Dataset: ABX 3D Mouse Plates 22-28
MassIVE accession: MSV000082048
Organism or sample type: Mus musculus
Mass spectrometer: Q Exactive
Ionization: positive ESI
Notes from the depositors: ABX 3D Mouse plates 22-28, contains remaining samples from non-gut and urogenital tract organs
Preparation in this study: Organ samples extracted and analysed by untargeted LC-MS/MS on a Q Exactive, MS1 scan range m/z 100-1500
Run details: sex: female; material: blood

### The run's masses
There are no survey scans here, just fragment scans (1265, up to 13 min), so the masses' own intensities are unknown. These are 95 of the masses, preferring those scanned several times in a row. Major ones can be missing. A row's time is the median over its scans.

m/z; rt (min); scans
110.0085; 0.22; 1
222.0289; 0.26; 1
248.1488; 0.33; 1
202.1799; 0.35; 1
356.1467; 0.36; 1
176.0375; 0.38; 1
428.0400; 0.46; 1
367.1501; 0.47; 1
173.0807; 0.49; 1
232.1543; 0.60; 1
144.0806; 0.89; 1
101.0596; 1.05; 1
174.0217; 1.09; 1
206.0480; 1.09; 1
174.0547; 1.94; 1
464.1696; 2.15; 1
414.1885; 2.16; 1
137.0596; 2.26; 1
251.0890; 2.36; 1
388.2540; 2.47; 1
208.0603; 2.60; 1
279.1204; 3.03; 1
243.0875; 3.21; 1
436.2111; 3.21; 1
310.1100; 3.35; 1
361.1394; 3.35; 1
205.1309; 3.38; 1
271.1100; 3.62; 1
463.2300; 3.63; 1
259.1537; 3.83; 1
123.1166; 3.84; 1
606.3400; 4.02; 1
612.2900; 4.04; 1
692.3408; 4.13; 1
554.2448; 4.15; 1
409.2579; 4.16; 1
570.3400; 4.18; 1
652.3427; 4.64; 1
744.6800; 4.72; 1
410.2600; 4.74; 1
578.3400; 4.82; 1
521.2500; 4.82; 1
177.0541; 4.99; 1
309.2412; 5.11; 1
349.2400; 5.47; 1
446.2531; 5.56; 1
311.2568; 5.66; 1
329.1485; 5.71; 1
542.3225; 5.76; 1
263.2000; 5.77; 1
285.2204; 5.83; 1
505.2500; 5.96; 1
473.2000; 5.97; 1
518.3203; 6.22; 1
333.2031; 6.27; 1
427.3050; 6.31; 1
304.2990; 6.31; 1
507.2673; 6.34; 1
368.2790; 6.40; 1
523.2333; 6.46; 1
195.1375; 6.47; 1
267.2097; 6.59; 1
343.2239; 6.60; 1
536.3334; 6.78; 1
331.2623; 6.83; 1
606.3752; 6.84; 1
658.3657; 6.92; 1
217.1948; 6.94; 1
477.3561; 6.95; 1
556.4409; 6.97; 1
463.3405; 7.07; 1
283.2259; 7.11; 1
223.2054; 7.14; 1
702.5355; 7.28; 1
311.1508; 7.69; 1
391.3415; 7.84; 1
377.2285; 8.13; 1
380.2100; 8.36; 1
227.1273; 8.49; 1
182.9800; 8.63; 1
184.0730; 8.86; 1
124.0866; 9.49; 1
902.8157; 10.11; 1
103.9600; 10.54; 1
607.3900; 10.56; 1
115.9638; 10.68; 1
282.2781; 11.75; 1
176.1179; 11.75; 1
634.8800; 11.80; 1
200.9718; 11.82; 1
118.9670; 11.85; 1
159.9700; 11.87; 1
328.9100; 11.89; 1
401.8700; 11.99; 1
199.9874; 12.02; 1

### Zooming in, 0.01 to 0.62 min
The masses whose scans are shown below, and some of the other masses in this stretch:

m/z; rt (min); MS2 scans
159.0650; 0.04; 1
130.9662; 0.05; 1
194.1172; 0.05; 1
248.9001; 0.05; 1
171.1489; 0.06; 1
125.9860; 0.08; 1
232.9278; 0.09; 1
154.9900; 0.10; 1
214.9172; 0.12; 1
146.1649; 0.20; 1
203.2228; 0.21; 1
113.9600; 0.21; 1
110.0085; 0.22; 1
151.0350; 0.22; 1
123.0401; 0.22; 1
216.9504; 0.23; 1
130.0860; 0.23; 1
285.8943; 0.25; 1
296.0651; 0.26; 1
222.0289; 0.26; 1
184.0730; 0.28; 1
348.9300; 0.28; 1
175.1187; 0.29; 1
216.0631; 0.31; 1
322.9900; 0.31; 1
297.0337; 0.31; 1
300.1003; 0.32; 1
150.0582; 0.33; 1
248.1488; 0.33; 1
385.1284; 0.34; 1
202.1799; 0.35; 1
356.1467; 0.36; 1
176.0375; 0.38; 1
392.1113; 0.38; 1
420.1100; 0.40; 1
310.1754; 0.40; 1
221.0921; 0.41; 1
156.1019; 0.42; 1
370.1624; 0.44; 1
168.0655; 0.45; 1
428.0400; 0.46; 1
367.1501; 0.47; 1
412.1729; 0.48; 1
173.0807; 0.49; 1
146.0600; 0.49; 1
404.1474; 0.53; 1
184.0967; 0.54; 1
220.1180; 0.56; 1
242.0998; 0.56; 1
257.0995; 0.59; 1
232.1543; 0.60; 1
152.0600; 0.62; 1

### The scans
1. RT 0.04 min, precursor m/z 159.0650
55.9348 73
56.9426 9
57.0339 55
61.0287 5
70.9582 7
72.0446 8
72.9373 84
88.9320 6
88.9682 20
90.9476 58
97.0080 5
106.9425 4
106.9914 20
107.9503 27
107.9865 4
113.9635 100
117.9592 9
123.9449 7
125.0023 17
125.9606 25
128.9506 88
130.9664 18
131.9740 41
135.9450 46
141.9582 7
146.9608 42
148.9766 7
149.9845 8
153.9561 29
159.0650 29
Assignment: Tentative composition C7H11O4+. A better scan would help confirm this. Some main peaks are unassigned, so the spectrum may be mixed.

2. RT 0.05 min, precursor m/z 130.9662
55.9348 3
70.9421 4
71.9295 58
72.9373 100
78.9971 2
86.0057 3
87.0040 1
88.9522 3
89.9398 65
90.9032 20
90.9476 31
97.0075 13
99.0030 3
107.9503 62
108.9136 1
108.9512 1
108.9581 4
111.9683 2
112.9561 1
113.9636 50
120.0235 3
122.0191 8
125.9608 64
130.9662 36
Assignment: Reads as inorganic or metal-containing ion.

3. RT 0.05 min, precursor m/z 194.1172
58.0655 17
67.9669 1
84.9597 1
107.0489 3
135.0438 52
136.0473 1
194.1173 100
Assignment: Tentatively (4-carboxyphenyl)methyl-trimethylazanium, C[N+](C)(C)Cc1ccc(C(=O)O)cc1 (C11H16NO2, [M]+).
Possible structures for C11H16NO2 [M]+ (probability):
(4-carboxyphenyl)methyl-trimethylazanium, C[N+](C)(C)Cc1ccc(C(=O)O)cc1 58%
(3-carboxyphenyl)methyl-trimethylazanium, C[N+](C)(C)Cc1cccc(C(=O)O)c1 6%
something else 36%
Peak formulas, by exact mass:
58.0655 C3H8N+ (C8H8O2 lost)
107.0489 C7H7O+ (C4H9NO lost)
135.0438 C8H7O2+ (C3H9N lost)
194.1173 precursor

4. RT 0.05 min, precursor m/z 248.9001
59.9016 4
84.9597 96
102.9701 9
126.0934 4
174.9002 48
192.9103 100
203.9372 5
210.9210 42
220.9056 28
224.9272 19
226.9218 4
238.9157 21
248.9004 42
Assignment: Reads as inorganic or metal-containing ion.

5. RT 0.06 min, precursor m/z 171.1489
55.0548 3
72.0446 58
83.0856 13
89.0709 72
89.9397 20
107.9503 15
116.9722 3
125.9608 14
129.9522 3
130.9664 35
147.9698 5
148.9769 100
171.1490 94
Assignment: Tentative composition C9H19N2O+.

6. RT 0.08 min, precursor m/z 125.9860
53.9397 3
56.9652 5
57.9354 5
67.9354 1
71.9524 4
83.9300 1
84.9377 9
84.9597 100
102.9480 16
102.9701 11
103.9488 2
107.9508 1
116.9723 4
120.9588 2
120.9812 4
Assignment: Reads as inorganic or metal-containing ion.

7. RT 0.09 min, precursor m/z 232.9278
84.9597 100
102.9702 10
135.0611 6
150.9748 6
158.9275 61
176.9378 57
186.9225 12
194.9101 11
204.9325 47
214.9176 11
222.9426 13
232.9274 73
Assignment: Reads as inorganic or metal-containing ion.

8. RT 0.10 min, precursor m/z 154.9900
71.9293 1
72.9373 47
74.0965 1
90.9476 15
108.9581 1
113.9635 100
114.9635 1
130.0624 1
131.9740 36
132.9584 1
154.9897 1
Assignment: Reads as inorganic or metal-containing ion.

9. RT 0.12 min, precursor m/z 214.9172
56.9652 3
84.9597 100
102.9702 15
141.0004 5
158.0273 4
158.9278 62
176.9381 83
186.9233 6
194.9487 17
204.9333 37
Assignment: Reads as inorganic or metal-containing ion.

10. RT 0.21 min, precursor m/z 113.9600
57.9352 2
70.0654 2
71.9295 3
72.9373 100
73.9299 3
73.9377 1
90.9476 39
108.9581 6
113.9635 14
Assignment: Reads as inorganic or metal-containing ion.

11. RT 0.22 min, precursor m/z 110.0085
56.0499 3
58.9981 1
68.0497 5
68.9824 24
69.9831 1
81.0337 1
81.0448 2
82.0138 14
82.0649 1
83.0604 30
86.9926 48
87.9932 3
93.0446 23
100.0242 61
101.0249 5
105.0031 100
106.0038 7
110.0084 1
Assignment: Likely magnesium adduct ion: MgC3H4NO2+.

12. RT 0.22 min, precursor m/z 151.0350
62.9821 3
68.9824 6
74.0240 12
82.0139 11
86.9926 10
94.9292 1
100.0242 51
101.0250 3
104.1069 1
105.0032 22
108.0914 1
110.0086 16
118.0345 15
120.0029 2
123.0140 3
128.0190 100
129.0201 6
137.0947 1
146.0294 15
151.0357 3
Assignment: Likely magnesium adduct ion: MgC5H7N2O2+. A better scan would help confirm this.

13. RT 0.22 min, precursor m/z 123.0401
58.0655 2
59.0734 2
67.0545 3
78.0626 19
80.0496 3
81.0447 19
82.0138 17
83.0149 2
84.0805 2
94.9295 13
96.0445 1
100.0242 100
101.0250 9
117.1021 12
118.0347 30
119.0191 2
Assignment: Likely magnesium adduct ion: MgC4H7N2O+.

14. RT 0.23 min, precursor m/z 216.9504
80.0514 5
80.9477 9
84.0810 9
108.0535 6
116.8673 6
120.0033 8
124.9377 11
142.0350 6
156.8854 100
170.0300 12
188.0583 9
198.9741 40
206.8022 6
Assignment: Reads as inorganic or metal-containing ion. A better scan would help confirm this.

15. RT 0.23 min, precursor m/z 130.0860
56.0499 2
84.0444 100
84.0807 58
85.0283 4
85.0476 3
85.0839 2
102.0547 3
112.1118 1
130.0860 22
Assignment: Tentatively Pipecolic acid, O=C(O)C1CCCCN1 (C6H11NO2, [M+H]+).
Possible structures for C6H11NO2 [M+H]+ (probability):
Pipecolic acid, O=C(O)C1CCCCN1 70%
something else 30%
Peak formulas, by exact mass:
84.0444 C4H6NO+ (C2H6O lost)
84.0807 C5H10N+ (CH2O2 lost)
85.0283 C4H5O2+ (C2H7N lost)
130.0860 precursor

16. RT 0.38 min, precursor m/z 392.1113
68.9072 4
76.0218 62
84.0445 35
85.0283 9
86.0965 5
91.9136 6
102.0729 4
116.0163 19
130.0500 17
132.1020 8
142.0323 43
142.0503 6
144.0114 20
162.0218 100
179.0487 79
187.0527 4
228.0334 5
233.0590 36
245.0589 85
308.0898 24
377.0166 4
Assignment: Ion C14H22N3O8S+, likely [M+H]+ of C14H21N3O8S; structure open. Likely class: Carboxylic acids and derivatives.
Possible structures for C14H21N3O8S [M+H]+ (probability):
CC(=O)CC(=O)NC(CCC(=O)NC(CS)C(=O)NCC(=O)O)C(=O)O 14%
something else 86%
Peak formulas, by exact mass:
76.0218 C2H6NS+
84.0445 C4H6NO+
85.0283 C4H5O2+
86.0965 C5H12N+
116.0163 C4H6NOS+
130.0500 C5H8NO3+
132.1020 C6H14NO2+
142.0323 C6H8NOS+
142.0503 C6H8NO3+
144.0114 C5H6NO2S+
162.0218 C5H8NO3S+
187.0527 C7H11N2O2S+
233.0590 C8H13N2O4S+ (C6H9NO4 lost)
245.0589 C9H13N2O4S+ (C5H9NO4 lost)
308.0898 C10H18N3O6S+ (C4H4O2 lost)

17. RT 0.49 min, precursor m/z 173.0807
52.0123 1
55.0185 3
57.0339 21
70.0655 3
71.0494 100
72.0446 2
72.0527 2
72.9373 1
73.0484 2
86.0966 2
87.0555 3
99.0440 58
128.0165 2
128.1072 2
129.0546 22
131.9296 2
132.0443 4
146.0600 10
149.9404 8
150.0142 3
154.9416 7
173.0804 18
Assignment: Ion formula C8H13O4+; adduct and structure open.
Possible structures for C8H14O5 [M+H-H2O]+ (probability):
2,3-dihydroxypropyl 5-oxopentanoate, O=CCCCC(=O)OCC(O)CO 22%
1,3-dihydroxypropan-2-yl 4-oxopentanoate, CC(=O)CCC(=O)OC(CO)CO 3%
something else 75%
Peak formulas, by exact mass:
57.0339 C3H5O+ (C5H8O3 lost)
71.0494 C4H7O+ (C4H6O3 lost)
99.0440 C5H7O2+ (C3H6O2 lost)
129.0546 C6H9O3+ (C2H4O lost)
173.0804 precursor

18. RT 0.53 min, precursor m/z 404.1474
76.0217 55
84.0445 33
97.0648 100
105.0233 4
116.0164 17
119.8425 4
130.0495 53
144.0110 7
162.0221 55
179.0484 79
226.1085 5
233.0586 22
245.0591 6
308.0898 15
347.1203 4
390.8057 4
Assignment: Ion C16H26N3O7S+, likely [M+H]+ of C16H25N3O7S; structure open.
Peak formulas, by exact mass:
76.0217 C2H6NS+
84.0445 C4H6NO+
97.0648 C6H9O+
116.0164 C4H6NOS+
130.0495 C5H8NO3+
144.0110 C5H6NO2S+
162.0221 C5H8NO3S+
233.0586 C8H13N2O4S+ (C8H13NO3 lost)
245.0591 C9H13N2O4S+ (C7H13NO3 lost)
308.0898 C10H18N3O6S+ (C6H8O lost)

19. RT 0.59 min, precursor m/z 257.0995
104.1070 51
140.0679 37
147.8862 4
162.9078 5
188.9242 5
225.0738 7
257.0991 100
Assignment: Losses from the precursor: CH4O to 225.0738. Low-mass fragments fit 104.1070 C5H14NO+. Commonly read as 104.1070 (choline), though other structures fit. Formula: undetermined. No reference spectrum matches.

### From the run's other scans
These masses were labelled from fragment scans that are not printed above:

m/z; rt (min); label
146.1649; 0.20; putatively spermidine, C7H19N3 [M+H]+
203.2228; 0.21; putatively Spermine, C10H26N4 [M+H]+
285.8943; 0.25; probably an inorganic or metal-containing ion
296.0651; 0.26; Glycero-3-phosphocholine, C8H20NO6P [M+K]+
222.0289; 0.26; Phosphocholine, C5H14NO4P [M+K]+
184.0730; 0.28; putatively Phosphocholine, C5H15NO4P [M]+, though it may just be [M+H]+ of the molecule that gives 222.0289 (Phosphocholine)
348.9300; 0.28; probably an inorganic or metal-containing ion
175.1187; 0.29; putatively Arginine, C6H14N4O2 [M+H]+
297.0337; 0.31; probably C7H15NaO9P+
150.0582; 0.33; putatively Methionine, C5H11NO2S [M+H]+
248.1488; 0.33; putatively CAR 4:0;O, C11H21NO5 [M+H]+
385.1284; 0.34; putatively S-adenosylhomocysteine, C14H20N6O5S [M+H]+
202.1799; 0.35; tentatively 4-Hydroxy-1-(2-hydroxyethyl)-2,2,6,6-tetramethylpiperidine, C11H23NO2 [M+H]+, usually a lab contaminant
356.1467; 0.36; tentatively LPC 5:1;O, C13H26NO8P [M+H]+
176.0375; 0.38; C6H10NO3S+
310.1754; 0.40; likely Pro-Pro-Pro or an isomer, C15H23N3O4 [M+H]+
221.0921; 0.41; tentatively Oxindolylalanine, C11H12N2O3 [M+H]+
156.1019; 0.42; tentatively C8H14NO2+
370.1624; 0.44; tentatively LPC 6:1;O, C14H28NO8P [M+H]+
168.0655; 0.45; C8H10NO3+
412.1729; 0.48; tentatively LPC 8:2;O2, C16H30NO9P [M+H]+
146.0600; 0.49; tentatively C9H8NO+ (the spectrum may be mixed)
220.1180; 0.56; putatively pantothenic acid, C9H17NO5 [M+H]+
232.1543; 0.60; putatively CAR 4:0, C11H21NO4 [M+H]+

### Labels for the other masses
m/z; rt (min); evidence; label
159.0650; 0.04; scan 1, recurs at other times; tentatively C7H11O4+ (the spectrum may be mixed) (perhaps background, or a peak's tail)
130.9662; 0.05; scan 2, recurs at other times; probably an inorganic or metal-containing ion (perhaps background, or a peak's tail)
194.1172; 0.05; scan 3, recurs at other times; tentatively (4-carboxyphenyl)methyl-trimethylazanium, C11H16NO2 [M]+, usually a lab contaminant (perhaps background, or a peak's tail)
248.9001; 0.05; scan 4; probably an inorganic or metal-containing ion
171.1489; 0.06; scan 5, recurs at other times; tentatively C9H19N2O+ (perhaps background, or a peak's tail)
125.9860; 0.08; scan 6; probably an inorganic or metal-containing ion
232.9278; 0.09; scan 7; probably an inorganic or metal-containing ion
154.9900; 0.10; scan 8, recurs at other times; probably an inorganic or metal-containing ion (perhaps background, or a peak's tail)
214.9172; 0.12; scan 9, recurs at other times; probably an inorganic or metal-containing ion (perhaps background, or a peak's tail)
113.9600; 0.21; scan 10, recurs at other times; probably an inorganic or metal-containing ion (perhaps background, or a peak's tail)
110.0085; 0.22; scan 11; probably a magnesium adduct ion
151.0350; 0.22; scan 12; probably a magnesium adduct ion
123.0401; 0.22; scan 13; probably a magnesium adduct ion
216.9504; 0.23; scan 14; probably an inorganic or metal-containing ion
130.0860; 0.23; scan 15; tentatively Pipecolic acid, C6H11NO2 [M+H]+
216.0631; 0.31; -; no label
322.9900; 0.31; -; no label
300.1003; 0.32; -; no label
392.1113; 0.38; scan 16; probably C14H21N3O8S [M+H]+
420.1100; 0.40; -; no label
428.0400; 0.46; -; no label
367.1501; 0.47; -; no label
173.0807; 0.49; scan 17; C8H13O4+
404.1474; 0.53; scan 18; probably C16H25N3O7S [M+H]+
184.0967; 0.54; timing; probably [M+H-2H2O]+ of the molecule that gives 220.1180 (putatively pantothenic acid)
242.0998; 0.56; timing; probably [M+Na]+ of the molecule that gives 220.1180 (putatively pantothenic acid)
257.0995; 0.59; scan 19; no label
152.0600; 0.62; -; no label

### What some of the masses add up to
- At 0.56 min, 3 masses probably come from one molecule, putatively pantothenic acid (C9H17NO5): 220.1180 [M+H]+, 242.0998 [M+Na]+ and 184.0967 [M+H-2H2O]+.